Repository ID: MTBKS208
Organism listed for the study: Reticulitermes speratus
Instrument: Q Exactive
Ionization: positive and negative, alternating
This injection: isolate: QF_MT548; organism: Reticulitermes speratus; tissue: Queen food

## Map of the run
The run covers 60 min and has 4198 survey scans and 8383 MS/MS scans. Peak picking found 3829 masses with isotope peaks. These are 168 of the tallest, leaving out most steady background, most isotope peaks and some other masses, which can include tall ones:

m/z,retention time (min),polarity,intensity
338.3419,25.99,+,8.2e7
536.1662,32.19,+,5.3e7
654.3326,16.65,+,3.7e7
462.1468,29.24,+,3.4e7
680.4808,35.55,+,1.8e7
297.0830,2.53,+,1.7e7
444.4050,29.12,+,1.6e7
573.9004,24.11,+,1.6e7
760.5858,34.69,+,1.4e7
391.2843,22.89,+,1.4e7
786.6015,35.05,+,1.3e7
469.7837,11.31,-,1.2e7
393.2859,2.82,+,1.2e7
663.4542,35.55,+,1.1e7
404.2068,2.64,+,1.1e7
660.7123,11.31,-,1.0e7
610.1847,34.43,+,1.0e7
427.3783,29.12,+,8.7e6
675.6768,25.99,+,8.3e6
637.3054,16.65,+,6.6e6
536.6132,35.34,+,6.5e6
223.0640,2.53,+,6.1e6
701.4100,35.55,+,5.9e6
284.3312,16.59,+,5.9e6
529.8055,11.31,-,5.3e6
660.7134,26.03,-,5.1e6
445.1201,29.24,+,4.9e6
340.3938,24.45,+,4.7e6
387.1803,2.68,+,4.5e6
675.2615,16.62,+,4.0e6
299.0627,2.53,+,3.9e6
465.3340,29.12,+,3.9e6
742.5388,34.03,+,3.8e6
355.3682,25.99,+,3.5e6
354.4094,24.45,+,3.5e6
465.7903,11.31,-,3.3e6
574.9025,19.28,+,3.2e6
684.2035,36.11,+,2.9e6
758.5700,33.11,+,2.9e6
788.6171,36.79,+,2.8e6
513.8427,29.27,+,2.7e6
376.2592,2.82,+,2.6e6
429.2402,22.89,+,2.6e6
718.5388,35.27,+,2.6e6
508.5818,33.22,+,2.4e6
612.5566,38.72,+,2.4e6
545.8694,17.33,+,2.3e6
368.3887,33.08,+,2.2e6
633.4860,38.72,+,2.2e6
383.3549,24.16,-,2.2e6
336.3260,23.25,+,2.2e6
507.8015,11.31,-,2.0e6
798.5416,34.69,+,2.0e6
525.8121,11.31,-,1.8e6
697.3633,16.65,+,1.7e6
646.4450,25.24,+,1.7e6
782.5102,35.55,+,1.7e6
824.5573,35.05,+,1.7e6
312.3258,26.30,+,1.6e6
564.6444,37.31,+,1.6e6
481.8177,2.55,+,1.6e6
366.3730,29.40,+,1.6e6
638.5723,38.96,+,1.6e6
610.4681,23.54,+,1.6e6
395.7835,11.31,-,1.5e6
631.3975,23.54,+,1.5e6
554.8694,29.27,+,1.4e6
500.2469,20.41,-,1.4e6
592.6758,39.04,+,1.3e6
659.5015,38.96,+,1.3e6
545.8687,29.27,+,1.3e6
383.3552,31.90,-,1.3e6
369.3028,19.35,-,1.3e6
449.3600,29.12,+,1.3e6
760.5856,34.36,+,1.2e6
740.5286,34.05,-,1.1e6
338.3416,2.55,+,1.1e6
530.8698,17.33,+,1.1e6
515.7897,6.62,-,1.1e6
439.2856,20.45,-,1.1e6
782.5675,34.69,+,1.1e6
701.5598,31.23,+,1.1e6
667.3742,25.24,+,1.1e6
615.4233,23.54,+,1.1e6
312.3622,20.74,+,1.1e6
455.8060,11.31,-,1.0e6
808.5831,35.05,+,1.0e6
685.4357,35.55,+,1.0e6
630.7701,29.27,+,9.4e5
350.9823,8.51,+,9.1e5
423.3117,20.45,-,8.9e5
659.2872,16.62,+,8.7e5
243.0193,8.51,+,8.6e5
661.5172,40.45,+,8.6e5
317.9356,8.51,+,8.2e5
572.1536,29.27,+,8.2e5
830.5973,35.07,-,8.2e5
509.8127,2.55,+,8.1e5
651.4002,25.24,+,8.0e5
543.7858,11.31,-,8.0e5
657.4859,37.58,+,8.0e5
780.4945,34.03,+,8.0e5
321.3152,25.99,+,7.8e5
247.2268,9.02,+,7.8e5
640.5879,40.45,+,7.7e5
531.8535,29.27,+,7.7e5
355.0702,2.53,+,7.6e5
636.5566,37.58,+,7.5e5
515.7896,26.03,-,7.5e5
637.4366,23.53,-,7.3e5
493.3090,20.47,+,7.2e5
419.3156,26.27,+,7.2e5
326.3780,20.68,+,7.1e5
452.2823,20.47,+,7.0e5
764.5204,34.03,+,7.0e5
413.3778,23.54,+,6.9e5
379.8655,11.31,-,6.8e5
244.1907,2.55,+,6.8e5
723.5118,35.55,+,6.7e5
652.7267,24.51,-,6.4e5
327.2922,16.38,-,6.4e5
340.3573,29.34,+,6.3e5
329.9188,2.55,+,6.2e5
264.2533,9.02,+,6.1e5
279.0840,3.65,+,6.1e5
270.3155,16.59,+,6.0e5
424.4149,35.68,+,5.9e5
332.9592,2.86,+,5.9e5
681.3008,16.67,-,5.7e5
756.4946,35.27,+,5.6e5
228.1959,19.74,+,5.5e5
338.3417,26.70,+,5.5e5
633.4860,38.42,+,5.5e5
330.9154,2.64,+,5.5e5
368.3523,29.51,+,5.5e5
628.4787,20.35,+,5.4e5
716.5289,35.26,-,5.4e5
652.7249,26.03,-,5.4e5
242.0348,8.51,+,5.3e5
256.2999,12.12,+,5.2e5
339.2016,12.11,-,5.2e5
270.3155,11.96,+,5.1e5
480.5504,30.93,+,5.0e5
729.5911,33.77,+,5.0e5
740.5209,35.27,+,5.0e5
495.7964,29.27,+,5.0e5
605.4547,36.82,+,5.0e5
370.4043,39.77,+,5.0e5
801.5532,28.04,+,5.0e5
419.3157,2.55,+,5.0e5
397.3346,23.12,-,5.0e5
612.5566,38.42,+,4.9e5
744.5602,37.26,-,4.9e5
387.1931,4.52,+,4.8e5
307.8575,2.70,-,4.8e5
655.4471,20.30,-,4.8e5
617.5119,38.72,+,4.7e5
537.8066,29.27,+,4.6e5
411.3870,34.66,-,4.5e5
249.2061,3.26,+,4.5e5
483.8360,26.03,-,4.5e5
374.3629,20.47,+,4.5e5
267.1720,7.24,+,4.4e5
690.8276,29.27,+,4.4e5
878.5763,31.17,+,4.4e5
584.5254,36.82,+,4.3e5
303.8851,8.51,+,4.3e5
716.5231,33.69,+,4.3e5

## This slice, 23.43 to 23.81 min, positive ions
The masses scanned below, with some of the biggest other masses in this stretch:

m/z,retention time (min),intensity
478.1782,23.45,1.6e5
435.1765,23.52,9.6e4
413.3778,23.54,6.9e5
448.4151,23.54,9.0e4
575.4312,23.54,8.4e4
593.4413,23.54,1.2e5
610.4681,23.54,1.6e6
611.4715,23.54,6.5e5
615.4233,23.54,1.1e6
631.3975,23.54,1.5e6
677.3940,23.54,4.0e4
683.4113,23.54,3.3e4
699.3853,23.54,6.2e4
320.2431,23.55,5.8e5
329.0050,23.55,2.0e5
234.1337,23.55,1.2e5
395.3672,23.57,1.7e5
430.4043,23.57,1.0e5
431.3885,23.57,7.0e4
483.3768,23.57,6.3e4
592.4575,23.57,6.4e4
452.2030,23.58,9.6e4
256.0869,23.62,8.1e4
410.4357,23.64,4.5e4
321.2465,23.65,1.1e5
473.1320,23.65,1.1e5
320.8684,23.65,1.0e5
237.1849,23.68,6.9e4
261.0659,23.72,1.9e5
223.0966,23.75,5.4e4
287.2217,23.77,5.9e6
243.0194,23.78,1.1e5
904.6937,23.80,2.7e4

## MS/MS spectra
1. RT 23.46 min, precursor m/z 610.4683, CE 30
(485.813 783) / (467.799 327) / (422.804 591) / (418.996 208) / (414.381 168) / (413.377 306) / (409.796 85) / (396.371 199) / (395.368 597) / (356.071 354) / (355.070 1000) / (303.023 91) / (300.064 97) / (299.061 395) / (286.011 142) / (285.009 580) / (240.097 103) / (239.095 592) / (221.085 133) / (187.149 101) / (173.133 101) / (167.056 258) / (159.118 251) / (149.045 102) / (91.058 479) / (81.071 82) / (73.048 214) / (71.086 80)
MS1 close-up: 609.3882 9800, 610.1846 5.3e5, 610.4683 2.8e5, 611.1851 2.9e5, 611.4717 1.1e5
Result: Likely siloxane background ion. Estimated probability 0.95. The spectrum may be mixed.

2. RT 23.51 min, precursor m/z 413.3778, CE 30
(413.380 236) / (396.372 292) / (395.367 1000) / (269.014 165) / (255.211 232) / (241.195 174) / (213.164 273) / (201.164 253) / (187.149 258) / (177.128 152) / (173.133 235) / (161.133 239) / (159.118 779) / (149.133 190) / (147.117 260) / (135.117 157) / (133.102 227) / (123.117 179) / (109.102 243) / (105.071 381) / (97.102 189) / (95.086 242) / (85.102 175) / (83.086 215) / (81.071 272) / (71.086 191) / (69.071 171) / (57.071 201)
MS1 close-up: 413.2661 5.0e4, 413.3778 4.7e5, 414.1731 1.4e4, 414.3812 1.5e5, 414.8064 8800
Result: The ion is C29H49O+. Estimated probability 1.00. Likely class: Steroids and steroid derivatives.
Peak assignments: m/z 413.380 precursor | m/z 395.367 C29H47+ (H2O lost) | m/z 255.211 C19H27+ (C10H22O lost) | m/z 213.164 C16H21+ | m/z 201.164 C15H21+ | m/z 187.149 C14H19+ | m/z 177.128 C12H17O+ | m/z 173.133 C13H17+ | m/z 161.133 C12H17+ | m/z 159.118 C12H15+ | m/z 149.133 C11H17+ | m/z 147.117 C11H15+ | m/z 135.117 C10H15+ | m/z 133.102 C10H13+ | m/z 123.117 C9H15+ | m/z 109.102 C8H13+ | m/z 105.071 C8H9+ | m/z 97.102 C7H13+ | m/z 95.086 C7H11+ | m/z 85.102 C6H13+ | m/z 83.086 C6H11+ | m/z 81.071 C6H9+ | m/z 71.086 C5H11+ | m/z 69.071 C5H9+ | m/z 57.071 C4H9+

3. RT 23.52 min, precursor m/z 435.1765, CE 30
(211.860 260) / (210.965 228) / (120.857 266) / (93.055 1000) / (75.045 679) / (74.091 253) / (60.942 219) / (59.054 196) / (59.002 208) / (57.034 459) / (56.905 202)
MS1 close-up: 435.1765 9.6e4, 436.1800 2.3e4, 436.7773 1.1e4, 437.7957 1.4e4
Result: Best ion formula, uncertain: C21H27N2O8+. Another ion of the same compound would help confirm this. Estimated probability 0.84.
Peak assignments: m/z 93.055 C3H9O3+ | m/z 75.045 C3H7O2+ | m/z 57.034 C3H5O+

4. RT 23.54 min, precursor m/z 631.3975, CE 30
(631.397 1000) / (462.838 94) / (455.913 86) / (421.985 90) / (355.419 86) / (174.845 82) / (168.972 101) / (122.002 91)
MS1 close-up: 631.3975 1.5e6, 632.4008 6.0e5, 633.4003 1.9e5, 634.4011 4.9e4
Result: Best ion formula, uncertain: C35H60KO7+. Another ion of the same compound would help confirm this.

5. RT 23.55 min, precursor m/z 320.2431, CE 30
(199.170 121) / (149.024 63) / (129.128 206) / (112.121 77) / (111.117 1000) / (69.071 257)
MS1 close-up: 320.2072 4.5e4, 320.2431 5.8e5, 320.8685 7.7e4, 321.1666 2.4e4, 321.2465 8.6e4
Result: Ion C16H34NO5+, likely [M+NH4]+ of C16H30O5; structure open. Estimated probability 0.96.
Peak assignments: m/z 199.170 C12H23O2+ (C4H11NO3 lost) | m/z 129.128 C8H17O+ (C8H17NO4 lost) | m/z 111.117 C8H15+ | m/z 69.071 C5H9+

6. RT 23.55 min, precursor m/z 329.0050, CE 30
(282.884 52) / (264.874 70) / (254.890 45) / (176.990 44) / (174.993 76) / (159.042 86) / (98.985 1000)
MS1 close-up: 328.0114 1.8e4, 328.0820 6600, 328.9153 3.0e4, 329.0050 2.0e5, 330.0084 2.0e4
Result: Likely inorganic or metal-containing ion. Estimated probability 0.80.

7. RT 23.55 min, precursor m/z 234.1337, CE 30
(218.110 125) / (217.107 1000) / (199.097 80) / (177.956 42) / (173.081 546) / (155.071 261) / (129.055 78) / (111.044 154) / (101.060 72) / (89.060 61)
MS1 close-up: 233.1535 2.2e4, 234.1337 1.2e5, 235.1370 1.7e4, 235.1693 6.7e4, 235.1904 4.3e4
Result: The ion is C10H20NO5+. Estimated probability 1.00.
Peak assignments: m/z 217.107 C10H17O5+ (NH3 lost) | m/z 199.097 C10H15O4+ (H2O + NH3 lost) | m/z 173.081 C8H13O4+ (C2H7NO lost) | m/z 155.071 C8H11O3+ | m/z 129.055 C6H9O3+ (C4H11NO2 lost) | m/z 111.044 C6H7O2+ | m/z 101.060 C5H9O2+ (C5H11NO3 lost) | m/z 89.060 C4H9O2+ (C6H11NO3 lost)

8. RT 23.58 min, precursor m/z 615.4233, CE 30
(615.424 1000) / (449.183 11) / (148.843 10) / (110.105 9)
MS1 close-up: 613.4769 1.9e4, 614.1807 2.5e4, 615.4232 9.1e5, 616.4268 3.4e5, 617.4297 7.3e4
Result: Elutes with scan 4, and together they fit one molecule, C35H60O7, as [M+K]+ there and [M+Na]+ here. The ion is then C35H60NaO7+.

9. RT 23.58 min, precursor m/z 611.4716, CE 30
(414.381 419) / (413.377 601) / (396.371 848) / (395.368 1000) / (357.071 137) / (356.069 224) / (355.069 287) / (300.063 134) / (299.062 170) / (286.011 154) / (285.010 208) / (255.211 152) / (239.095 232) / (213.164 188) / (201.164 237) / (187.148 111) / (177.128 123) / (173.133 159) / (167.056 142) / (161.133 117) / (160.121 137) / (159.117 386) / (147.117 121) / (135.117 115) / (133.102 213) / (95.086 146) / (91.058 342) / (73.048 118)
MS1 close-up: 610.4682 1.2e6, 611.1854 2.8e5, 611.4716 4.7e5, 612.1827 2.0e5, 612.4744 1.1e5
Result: Best ion formula, uncertain: C35H64NO7+. What was isolated is the M+1 isotope of that ion. The spectrum may be mixed.

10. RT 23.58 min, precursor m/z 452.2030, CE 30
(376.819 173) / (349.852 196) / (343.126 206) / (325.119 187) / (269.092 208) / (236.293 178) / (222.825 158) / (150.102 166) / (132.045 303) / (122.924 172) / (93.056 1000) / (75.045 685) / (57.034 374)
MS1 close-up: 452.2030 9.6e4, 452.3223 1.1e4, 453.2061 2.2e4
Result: Ion C21H30N3O8+, likely [M+NH4]+ of C21H26N2O8; structure open. Estimated probability 0.90.
Chance of each structure for C21H26N2O8 [M+NH4]+: O=C(Nc1ccc(Cc2ccc(NC(=O)OCC(O)CO)cc2)cc1)OCC(O)CO (in silico) (0.21) | O=C(Nc1ccc(Cc2ccc(NC(=O)OC(CO)CO)cc2)cc1)OC(CO)CO (0.06) | something else (0.73)
Peak assignments: m/z 343.126 C15H21NO8+• | m/z 325.119 C18H17N2O4+ | m/z 150.102 C8H12N3+ | m/z 132.045 C8H6NO+ | m/z 93.056 C3H9O3+ | m/z 75.045 C3H7O2+ | m/z 57.034 C3H5O+

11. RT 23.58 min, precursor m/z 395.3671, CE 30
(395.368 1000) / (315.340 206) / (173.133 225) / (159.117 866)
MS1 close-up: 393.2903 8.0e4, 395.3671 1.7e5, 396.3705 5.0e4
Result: Comes out with scan 2, and together they fit one molecule, C29H48O, as [M+H]+ there and [M+H-H2O]+ here. So this ion is probably C29H47+.
Chance of each structure for C29H50O2 [M+H-2H2O]+: Ikshusterol, CCC(CCC(C)C1CCC2C3C(O)C=C4CC(O)CCC4(C)C3CCC12C)C(C)C (0.44) | Stigmast-4-ene-3,6-diol, CCC(CCC(C)C1CCC2C3CC(O)C4=CC(O)CCC4(C)C3CCC12C)C(C)C (0.04) | something else (0.52)
Peak assignments: m/z 395.368 precursor | m/z 173.133 C13H17+ | m/z 159.117 C12H15+

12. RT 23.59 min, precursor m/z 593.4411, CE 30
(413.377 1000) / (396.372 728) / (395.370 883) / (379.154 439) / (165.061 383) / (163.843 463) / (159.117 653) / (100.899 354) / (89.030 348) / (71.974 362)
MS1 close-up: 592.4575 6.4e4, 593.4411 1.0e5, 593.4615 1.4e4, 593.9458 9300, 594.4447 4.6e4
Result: Appears at about the same time as scan 4, and the two masses fit one molecule, C35H60O7, as [M+K]+ there and [M+H]+ here. That would make the ion C35H61O7+.

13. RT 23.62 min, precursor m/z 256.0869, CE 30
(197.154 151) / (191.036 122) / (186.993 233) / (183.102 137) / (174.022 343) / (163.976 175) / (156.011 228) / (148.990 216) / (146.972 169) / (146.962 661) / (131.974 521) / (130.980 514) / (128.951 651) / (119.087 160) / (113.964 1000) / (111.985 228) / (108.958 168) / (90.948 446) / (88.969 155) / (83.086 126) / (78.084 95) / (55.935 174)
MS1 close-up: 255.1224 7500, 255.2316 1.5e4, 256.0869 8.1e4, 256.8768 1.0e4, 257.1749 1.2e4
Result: Likely iron adduct ion: FeC10H20N2O2+. Estimated probability 0.95.

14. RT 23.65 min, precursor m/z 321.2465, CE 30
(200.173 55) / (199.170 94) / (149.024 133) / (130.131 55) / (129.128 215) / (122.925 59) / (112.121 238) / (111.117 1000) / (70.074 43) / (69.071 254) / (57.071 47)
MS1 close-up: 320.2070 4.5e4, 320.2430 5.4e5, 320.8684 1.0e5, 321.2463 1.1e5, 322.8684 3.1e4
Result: Ion C16H34NO5+, likely [M+NH4]+ of C16H30O5; structure open. What was isolated is the M+1 isotope of that ion. Estimated probability 0.87. The spectrum may be mixed.

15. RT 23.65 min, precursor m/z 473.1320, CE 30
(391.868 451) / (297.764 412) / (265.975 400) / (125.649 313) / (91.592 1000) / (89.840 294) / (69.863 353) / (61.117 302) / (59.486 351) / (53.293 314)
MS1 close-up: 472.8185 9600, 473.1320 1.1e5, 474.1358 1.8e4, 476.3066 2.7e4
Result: The ion is C21H26KN2O8+. Another ion of the same compound would help confirm this. Some main peaks are unassigned, so the spectrum may be mixed.

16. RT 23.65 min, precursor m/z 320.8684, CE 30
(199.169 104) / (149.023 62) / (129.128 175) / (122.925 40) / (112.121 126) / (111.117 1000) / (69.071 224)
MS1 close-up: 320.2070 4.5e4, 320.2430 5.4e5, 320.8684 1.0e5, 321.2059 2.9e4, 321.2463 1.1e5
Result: Unknown. The spectrum may be mixed.

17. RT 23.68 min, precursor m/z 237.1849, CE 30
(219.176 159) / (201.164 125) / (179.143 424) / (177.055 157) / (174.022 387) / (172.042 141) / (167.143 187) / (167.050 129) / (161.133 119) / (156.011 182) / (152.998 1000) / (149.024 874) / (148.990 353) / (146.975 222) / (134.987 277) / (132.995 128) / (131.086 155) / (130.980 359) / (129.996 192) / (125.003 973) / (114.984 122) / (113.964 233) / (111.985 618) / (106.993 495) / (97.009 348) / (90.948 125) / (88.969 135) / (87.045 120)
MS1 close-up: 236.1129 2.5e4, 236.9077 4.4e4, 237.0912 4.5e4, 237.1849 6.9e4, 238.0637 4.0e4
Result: Best ion formula, uncertain: C15H25O2+. This spectrum alone may not be enough to confirm it. Some main peaks are unassigned, so the spectrum may be mixed. The spectrum may be mixed.

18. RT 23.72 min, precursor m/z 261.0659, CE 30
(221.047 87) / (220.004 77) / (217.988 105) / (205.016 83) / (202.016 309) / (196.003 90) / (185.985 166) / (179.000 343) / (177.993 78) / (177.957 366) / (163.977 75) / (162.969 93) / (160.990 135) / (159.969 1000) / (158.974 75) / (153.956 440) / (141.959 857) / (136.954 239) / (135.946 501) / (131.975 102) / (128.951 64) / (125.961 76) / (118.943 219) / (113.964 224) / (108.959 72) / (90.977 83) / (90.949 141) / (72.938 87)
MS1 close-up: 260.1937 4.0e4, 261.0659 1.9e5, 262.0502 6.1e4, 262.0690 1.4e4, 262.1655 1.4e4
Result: Likely iron adduct ion: FeC9H19NO4+. Estimated probability 0.83.

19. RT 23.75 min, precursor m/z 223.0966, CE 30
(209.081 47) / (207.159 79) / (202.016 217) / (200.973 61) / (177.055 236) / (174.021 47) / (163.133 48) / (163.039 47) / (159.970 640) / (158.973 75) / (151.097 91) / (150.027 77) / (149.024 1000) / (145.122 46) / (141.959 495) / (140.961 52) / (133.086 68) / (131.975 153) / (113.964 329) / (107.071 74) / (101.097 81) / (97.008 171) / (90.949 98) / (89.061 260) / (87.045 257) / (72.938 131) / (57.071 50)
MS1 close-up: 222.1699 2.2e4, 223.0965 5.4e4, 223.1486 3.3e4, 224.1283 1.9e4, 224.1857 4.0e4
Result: Likely Diethyl phthalate, CCOC(=O)c1ccccc1C(=O)OCC or a close isomer (C12H14O4, [M+H]+). Some main peaks are unassigned, so the spectrum may be mixed. The spectrum may be mixed.

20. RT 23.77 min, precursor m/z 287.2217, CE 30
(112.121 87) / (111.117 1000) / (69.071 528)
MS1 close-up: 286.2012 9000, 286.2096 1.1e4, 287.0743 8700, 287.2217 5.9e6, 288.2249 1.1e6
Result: Putatively 2,2,4-Trimethyl-1,3-pentadienol diisobutyrate (C16H30O4, [M+H]+): CC(C)C(=O)OCC(C)(C)C(OC(=O)C(C)C)C(C)C.
Peak assignments: m/z 111.117 C8H15+ (C8H16O4 lost) | m/z 69.071 C5H9+

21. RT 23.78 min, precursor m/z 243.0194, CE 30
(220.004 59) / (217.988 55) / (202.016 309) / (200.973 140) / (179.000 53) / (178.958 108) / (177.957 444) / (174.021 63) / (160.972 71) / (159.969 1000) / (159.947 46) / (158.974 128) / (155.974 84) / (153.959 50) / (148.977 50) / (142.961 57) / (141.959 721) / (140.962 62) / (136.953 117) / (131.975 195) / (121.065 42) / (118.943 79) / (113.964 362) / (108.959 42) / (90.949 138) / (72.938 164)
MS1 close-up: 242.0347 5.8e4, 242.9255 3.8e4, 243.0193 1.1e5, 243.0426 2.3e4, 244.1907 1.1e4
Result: Likely inorganic or metal-containing ion. Estimated probability 0.80.

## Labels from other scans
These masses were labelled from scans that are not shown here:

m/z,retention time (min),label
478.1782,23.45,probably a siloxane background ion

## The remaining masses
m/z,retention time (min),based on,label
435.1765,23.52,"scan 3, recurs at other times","tentatively C21H27N2O8+ (perhaps background, or a peak's tail)"
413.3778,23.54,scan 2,C29H49O+
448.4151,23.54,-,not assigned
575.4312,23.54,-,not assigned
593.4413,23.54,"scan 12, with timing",probably [M+H]+ of the molecule that gives 631.3975 (tentatively C35H60O7)
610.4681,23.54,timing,probably [M+NH4]+ of the molecule that gives 631.3975 (tentatively C35H60O7)
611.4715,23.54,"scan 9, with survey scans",probably an isotope peak of 610.4681
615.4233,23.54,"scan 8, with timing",probably [M+Na]+ of the molecule that gives 631.3975 (tentatively C35H60O7)
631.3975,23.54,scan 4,"tentatively C35H60KO7+, which with 593.4413, 615.4233 and 610.4681 fits [M+K]+ of C35H60O7"
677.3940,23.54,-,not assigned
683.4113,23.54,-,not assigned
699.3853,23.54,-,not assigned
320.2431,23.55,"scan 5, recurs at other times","probably C16H30O5 [M+NH4]+ (perhaps background, or a peak's tail)"
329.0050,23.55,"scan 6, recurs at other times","probably an inorganic or metal-containing ion (perhaps background, or a peak's tail)"
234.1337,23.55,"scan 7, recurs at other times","C10H20NO5+ (perhaps background, or a peak's tail)"
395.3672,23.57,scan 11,tentatively C29H47+
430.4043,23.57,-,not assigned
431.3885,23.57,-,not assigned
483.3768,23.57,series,"likely an ethoxylated polymer, in a series 44.026 Da apart in neutral mass"
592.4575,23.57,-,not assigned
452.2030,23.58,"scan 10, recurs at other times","probably C21H26N2O8 [M+NH4]+ (perhaps background, or a peak's tail)"
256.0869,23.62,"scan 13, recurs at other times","probably an iron adduct ion (perhaps background, or a peak's tail)"
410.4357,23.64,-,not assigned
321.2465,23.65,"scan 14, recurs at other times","perhaps an isotope peak of C16H34NO5+ (perhaps background, or a peak's tail)"
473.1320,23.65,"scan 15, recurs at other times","probably C21H26KN2O8+ (the spectrum may be mixed) (perhaps background, or a peak's tail)"
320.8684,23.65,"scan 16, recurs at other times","not assigned (perhaps background, or a peak's tail)"
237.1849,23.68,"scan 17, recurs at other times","tentatively C15H25O2+ (the spectrum may be mixed) (perhaps background, or a peak's tail)"
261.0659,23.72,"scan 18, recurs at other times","probably an iron adduct ion (perhaps background, or a peak's tail)"
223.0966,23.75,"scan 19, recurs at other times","likely Diethyl phthalate or an isomer, C12H14O4 [M+H]+ (the spectrum may be mixed), usually a lab contaminant (perhaps background, or a peak's tail)"
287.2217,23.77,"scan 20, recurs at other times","putatively 2,2,4-Trimethyl-1,3-pentadienol diisobutyrate, C16H30O4 [M+H]+, usually a lab contaminant (perhaps background, or a peak's tail)"
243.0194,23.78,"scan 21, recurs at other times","probably an inorganic or metal-containing ion (perhaps background, or a peak's tail)"
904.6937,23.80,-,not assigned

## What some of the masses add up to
- At 23.54 min, 4 masses probably come from one molecule, C35H60O7: 631.3975 [M+K]+, 593.4413 [M+H]+, 615.4233 [M+Na]+ and 610.4681 [M+NH4]+.